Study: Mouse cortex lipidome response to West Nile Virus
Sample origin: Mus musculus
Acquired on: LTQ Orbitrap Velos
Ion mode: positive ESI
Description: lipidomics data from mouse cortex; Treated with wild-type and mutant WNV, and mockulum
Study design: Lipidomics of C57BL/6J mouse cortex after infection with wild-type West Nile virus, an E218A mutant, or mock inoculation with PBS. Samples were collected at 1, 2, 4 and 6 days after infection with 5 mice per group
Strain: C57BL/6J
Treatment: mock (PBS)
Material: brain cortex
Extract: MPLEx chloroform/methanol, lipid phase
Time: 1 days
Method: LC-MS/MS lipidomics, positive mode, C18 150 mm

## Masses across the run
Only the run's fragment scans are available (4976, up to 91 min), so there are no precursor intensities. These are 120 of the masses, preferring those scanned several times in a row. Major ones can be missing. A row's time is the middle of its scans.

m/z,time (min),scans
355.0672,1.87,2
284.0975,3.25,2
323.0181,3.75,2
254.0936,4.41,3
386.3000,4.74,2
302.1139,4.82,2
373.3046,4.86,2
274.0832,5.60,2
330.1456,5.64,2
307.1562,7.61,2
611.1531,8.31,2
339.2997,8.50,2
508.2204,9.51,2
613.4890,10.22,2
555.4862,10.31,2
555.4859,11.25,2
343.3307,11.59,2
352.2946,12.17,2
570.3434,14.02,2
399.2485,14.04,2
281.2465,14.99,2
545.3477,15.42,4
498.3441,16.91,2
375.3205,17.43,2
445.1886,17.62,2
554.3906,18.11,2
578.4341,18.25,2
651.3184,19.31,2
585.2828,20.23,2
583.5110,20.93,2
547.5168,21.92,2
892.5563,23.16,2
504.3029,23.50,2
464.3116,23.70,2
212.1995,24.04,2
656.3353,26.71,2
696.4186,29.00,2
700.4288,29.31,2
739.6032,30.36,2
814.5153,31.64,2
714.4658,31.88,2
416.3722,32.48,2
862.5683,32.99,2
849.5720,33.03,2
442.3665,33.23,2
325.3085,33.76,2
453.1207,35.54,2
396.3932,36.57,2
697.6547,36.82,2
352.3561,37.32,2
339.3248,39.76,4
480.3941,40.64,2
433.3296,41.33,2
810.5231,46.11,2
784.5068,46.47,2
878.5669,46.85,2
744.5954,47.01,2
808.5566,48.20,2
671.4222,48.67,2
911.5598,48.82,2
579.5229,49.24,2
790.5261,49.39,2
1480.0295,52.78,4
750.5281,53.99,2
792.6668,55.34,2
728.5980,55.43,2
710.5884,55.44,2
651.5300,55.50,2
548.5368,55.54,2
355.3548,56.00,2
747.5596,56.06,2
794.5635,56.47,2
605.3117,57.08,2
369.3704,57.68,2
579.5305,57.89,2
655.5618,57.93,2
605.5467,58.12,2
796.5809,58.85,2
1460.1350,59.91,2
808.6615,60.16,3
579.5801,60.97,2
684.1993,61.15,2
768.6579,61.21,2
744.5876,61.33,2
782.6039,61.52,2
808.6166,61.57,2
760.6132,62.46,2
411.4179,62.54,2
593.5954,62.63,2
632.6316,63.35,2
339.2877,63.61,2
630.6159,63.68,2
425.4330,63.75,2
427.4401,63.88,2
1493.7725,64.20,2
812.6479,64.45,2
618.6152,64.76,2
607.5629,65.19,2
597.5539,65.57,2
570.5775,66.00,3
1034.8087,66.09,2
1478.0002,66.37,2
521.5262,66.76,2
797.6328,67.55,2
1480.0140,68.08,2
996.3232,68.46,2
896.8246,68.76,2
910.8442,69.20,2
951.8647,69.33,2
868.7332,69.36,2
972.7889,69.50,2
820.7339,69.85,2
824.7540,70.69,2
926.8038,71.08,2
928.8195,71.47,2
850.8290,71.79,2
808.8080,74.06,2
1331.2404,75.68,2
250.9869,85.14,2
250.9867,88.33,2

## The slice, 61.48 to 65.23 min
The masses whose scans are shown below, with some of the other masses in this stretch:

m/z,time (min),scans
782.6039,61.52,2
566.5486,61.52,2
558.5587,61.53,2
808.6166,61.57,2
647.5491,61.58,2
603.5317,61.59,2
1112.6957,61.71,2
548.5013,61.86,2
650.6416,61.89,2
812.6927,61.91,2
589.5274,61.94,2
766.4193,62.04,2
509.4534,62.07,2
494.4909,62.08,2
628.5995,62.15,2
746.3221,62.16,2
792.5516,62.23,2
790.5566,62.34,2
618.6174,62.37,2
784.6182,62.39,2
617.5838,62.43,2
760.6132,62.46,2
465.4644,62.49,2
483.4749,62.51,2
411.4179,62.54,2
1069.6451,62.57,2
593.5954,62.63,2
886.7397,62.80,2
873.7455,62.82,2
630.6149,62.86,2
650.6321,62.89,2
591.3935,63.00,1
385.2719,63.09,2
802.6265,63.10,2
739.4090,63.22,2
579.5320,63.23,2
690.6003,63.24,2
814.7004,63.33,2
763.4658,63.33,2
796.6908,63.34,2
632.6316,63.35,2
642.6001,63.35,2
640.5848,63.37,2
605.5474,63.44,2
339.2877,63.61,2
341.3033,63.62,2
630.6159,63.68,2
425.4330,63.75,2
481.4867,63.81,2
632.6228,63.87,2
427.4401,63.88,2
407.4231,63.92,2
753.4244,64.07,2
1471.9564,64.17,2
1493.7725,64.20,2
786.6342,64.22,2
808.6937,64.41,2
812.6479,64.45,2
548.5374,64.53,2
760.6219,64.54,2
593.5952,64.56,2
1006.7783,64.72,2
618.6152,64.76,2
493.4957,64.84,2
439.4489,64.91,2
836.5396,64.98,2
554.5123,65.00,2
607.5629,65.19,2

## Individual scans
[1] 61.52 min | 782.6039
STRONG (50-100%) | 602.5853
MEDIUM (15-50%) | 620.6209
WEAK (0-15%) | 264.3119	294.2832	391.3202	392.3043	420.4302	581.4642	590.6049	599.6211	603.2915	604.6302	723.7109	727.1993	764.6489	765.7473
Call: Best ion formula, uncertain: C45H85NO7P+. Confidence 0.66.
Peaks: 602.5853 C40H76NO2+ loss of C5H9O5P; 391.3202 C25H43O3+

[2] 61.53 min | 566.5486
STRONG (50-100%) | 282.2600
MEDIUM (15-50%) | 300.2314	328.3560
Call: Best ion formula, uncertain: C36H72NO3+. Some main peaks are unassigned, so the spectrum may be mixed.

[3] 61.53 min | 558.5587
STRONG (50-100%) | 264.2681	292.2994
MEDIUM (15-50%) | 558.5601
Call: Ion formula C38H72NO+; adduct and structure open. Confidence 0.93.
Peaks: 558.5601 C38H72NO+ precursor; 292.2994 C20H38N+; 264.2681 C18H34N+

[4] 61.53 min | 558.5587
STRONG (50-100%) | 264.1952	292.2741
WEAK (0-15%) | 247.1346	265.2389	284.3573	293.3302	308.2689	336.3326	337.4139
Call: Likely the lipid Cer 38:1;O2 (C38H75NO3, [M+H-2H2O]+). This scan alone may not settle the call. Confidence 0.74.

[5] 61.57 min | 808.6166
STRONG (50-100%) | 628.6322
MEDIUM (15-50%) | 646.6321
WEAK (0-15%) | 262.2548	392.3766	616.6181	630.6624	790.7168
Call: Best ion formula, uncertain: C47H87NO7P+. This scan alone may not settle the call.

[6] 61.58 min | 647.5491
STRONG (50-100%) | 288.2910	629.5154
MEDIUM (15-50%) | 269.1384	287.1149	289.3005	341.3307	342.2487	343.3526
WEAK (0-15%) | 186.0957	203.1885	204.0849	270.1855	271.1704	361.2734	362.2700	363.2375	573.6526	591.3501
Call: Best ion formula, uncertain: C41H73O5+. What was isolated is the M+2 isotope of that ion.

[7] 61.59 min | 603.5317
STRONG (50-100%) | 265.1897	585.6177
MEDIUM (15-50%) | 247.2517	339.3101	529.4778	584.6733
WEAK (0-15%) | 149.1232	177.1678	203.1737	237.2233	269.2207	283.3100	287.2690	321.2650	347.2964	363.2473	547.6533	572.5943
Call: Best ion formula, uncertain: C39H71O4+.

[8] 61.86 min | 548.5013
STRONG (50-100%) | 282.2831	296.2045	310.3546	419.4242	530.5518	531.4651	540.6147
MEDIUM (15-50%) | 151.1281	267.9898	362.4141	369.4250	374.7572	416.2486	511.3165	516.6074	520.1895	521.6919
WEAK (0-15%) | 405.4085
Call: Best ion formula, uncertain: C35H66NO3+. This scan alone may not settle the call.

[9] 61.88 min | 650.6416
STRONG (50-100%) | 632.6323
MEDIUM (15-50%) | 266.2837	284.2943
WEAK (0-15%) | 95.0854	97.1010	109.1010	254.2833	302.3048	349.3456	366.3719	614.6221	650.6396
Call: Ion formula C42H84NO3+; adduct and structure open. Confidence 1.00. Class: Sphingolipids.
Peaks: 650.6396 C42H84NO3+ precursor; 632.6323 C42H82NO2+ loss of H2O; 614.6221 C42H80NO+ loss of 2 H2O; 302.3048 C18H40NO2+; 284.2943 C18H38NO+; 266.2837 C18H36N+; 95.0854 C7H11+

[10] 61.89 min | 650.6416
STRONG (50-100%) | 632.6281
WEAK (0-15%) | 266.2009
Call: Ion formula C42H84NO3+; adduct and structure open.

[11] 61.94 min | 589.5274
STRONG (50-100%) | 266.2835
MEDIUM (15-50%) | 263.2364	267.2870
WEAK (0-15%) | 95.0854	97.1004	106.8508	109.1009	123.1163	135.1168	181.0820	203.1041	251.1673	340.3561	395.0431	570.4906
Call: Best ion formula, uncertain: C37H69N2O3+. Another ion of the same compound would help confirm this. Confidence 0.56.
Peaks: 340.3561 C22H46NO+; 266.2835 C18H36N+; 263.2364 C18H31O+; 109.1009 C8H13+; 95.0854 C7H11+

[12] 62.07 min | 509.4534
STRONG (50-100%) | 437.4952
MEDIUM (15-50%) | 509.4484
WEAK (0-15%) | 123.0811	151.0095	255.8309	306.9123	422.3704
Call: Best ion formula, uncertain: C32H61O4+. This scan alone may not settle the call. Some main peaks are unassigned, so the spectrum may be mixed.

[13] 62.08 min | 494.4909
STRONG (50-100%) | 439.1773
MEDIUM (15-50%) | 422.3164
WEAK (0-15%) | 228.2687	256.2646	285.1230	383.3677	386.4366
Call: Ion formula C32H64NO2+; adduct and structure open. This scan alone may not settle the call. Some main peaks are unassigned, so the spectrum may be mixed.

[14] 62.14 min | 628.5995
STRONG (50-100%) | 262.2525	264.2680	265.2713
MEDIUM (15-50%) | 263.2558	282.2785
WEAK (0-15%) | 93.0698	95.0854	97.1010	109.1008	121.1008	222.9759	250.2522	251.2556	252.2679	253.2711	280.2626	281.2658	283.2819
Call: ceramide; Cer 42:3;O2; C42H79NO3; [M+H-H2O]+.
Peaks: 282.2785 C18H36NO+; 280.2626 C18H34NO+; 264.2680 C18H34N+; 262.2525 C18H32N+; 252.2679 C17H34N+; 250.2522 C17H32N+; 121.1008 C9H13+; 109.1008 C8H13+; 95.0854 C7H11+

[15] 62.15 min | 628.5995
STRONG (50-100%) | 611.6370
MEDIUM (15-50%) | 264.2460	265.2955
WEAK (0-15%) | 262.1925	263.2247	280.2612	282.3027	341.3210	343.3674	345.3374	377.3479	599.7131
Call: Ion formula C42H78NO2+; adduct and structure open. This scan alone may not settle the call. Some main peaks are unassigned, so the spectrum may be mixed.

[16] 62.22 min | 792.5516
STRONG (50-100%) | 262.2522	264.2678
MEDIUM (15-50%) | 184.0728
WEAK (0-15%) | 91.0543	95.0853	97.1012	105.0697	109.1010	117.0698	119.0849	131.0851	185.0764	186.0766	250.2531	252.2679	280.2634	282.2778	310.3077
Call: Best ion formula, uncertain: C45H79NO8P+. This scan alone may not settle the call. Confidence 0.77.
Peaks: 282.2778 C18H36NO+; 280.2634 C18H34NO+; 264.2678 C18H34N+; 262.2522 C18H32N+; 252.2679 C17H34N+; 250.2531 C17H32N+; 184.0728 C5H15NO4P+; 131.0851 C10H11+; 119.0849 C9H11+; 117.0698 C9H9+; 105.0697 C8H9+; 97.1012 C7H13+; 95.0853 C7H11+; 91.0543 C7H7+

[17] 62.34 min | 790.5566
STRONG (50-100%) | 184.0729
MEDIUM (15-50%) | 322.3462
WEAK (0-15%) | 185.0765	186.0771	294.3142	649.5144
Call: C42H81NO10P+; most likely C42H80NO10P as [M+H]+. No structure assigned. This scan alone may not settle the call. Confidence 0.86.
Peaks: 649.5144 C36H74O7P+ loss of C6H7NO3; 322.3462 C22H44N+; 184.0729 C5H15NO4P+

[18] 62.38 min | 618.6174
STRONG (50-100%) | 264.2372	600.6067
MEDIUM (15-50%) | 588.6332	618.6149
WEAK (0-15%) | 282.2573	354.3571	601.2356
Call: Best ion formula, uncertain: C41H80NO2+. Confidence 0.89.
Peaks: 618.6149 C41H80NO2+ precursor; 600.6067 C41H78NO+ loss of H2O

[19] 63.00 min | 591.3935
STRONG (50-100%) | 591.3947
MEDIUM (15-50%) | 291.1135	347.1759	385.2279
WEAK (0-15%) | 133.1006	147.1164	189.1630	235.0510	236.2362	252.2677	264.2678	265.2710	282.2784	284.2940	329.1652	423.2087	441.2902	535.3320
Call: C38H56O3P+; most likely C38H55O3P as [M+H]+. No structure assigned. Confidence 0.93.
Chance of each structure for C38H55O3P [M+H]+: (4-tert-butylphenyl) bis(2,4-ditert-butylphenyl) phosphite, CC(C)(C)c1ccc(OP(Oc2ccc(C(C)(C)C)cc2C(C)(C)C)Oc2ccc(C(C)(C)C)cc2C(C)(C)C)cc1: 0.21; something else: 0.79
Peaks: 591.3947 C38H56O3P+ precursor; 535.3320 C34H48O3P+ loss of C4H8; 423.2087 C26H32O3P+ loss of C12H24; 347.1759 C20H28O3P+; 291.1135 C16H20O3P+; 235.0510 C12H12O3P+; 189.1630 C14H21+; 147.1164 C11H15+; 133.1006 C10H13+

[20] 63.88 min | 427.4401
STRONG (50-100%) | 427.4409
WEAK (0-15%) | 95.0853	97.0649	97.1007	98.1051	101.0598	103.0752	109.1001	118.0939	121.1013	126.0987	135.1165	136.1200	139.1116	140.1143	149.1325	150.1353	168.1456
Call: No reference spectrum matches. No confident formula. Low-mass fragments fit 149.1325 C11H17+, 139.1116 C9H15O+, 135.1165 C10H15+, 121.1013 C9H13+, 103.0752 C5H11O2+, 101.0598 C5H9O2+, 97.1007 C7H13+, 97.0649 C6H9O+, 95.0853 C7H11+.

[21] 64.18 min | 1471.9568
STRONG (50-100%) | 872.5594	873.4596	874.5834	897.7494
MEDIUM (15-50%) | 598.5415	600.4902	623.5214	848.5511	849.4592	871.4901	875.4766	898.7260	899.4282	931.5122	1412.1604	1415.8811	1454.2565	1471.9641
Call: Best ion formula, uncertain: C81H142NaO17P2+. This scan alone may not settle the call. Some main peaks are unassigned, so the spectrum may be mixed.

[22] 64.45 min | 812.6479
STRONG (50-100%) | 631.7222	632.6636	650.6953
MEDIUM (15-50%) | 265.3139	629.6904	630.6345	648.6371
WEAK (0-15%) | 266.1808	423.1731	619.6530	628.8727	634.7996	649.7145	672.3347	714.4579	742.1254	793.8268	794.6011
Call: Ion formula C47H91NO7P+; adduct and structure open. This scan alone may not settle the call.

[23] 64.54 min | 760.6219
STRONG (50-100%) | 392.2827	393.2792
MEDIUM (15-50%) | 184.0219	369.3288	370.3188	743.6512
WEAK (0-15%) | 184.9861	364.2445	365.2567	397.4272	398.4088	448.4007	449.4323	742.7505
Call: Ion formula C43H87NO7P+; adduct and structure open. Confidence 0.98. Class: Glycerophospholipids. This scan alone may not settle the call.
Peaks: 449.4323 C30H57O2+; 393.2792 C27H37O2+

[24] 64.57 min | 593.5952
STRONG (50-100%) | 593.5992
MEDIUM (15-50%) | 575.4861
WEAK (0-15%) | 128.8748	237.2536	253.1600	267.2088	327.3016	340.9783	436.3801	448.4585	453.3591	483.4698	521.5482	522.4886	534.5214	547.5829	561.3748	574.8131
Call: Ion formula C38H77N2O2+; adduct and structure open. This scan alone may not settle the call.

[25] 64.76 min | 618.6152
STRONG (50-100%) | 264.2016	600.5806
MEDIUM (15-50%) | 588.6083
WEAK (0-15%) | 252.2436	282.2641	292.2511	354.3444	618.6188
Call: Tentatively the lipid Cer 41:1;O2 (C41H81NO3, [M+H-H2O]+). This scan alone may not settle the call. Confidence 0.60.
Peaks: 618.6188 C41H80NO2+ precursor; 600.5806 C41H76O2+•; 588.6083 C40H78NO+ loss of CH2O

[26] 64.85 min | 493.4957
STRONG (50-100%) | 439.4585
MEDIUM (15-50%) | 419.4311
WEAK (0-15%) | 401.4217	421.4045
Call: Best ion formula, uncertain: C33H65O2+. Another ion of the same compound would help confirm this.

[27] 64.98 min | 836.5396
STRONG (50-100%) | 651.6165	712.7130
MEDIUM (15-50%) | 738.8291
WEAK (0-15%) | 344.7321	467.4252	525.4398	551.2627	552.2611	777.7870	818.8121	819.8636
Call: Best ion formula, uncertain: C46H79NO10P+.

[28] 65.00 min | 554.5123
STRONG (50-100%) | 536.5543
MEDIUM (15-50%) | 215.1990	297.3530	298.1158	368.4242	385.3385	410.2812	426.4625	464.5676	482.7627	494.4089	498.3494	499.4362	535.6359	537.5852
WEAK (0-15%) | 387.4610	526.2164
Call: Ion formula C34H68NO4+; adduct and structure open. This scan alone may not settle the call.

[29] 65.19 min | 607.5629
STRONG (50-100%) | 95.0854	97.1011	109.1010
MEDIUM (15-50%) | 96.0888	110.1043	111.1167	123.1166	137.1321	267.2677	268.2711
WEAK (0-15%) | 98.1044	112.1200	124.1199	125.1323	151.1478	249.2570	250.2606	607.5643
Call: Ion formula C39H75O4+; adduct and structure open. Confidence 1.00.
Peaks: 607.5643 C39H75O4+ precursor; 267.2677 C18H35O+; 249.2570 C18H33+; 151.1478 C11H19+; 137.1321 C10H17+; 125.1323 C9H17+; 123.1166 C9H15+; 111.1167 C8H15+; 109.1010 C8H13+; 97.1011 C7H13+; 95.0854 C7H11+

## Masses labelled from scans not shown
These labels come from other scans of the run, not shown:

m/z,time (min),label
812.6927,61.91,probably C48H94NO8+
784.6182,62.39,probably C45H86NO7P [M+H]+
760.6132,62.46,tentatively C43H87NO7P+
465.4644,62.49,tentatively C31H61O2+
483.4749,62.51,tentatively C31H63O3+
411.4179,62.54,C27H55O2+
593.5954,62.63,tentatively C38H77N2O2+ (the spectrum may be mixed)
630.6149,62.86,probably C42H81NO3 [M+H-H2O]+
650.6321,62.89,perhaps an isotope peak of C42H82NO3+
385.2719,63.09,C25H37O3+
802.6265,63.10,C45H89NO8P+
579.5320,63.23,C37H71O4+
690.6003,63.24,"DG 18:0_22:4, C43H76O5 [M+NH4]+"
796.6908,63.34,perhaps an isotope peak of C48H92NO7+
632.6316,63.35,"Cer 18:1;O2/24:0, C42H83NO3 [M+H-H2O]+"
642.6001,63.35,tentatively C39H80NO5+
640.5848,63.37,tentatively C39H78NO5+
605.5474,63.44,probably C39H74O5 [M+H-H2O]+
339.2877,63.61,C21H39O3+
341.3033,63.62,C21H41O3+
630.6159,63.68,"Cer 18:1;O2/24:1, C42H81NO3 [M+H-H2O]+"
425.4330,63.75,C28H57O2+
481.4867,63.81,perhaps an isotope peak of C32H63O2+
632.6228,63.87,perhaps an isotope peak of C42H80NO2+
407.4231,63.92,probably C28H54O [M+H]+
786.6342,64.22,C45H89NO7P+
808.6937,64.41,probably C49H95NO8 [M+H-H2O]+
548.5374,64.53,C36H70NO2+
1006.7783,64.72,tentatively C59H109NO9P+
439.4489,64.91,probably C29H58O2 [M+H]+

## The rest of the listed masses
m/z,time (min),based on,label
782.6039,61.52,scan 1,tentatively C45H85NO7P+
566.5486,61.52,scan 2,tentatively C36H72NO3+ (the spectrum may be mixed)
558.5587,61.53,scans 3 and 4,"likely Cer 38:1;O2, C38H75NO3 [M+H-2H2O]+"
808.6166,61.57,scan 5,tentatively C47H87NO7P+
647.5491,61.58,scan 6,perhaps an isotope peak of C41H73O5+
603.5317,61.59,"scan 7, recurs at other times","tentatively C39H71O4+ (perhaps background, or a peak's tail)"
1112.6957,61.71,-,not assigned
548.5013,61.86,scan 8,tentatively C35H66NO3+
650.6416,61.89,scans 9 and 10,C42H84NO3+
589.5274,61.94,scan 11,tentatively C37H69N2O3+
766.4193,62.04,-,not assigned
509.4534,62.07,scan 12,tentatively C32H61O4+ (the spectrum may be mixed)
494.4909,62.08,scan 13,probably C32H64NO2+ (the spectrum may be mixed)
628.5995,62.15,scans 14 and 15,"Cer 42:3;O2, C42H79NO3 [M+H-H2O]+"
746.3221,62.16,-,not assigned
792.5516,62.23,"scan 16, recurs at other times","tentatively C45H79NO8P+ (perhaps background, or a peak's tail)"
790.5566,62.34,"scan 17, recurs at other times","probably C42H80NO10P [M+H]+ (perhaps background, or a peak's tail)"
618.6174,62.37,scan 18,tentatively C41H80NO2+
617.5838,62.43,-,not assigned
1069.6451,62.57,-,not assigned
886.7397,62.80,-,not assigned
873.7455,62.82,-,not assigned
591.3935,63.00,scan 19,probably C38H55O3P [M+H]+
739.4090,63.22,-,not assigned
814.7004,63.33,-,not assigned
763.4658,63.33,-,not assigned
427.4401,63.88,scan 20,not assigned
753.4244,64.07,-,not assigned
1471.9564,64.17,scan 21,tentatively C81H142NaO17P2+ (the spectrum may be mixed)
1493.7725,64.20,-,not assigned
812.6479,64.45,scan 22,probably C47H91NO7P+
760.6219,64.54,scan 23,probably C43H87NO7P+
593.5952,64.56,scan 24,probably C38H77N2O2+
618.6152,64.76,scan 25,"tentatively Cer 41:1;O2, C41H81NO3 [M+H-H2O]+"
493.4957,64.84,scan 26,tentatively C33H65O2+
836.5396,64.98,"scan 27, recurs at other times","tentatively C46H79NO10P+ (perhaps background, or a peak's tail)"
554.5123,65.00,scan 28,probably C34H68NO4+
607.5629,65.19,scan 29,C39H75O4+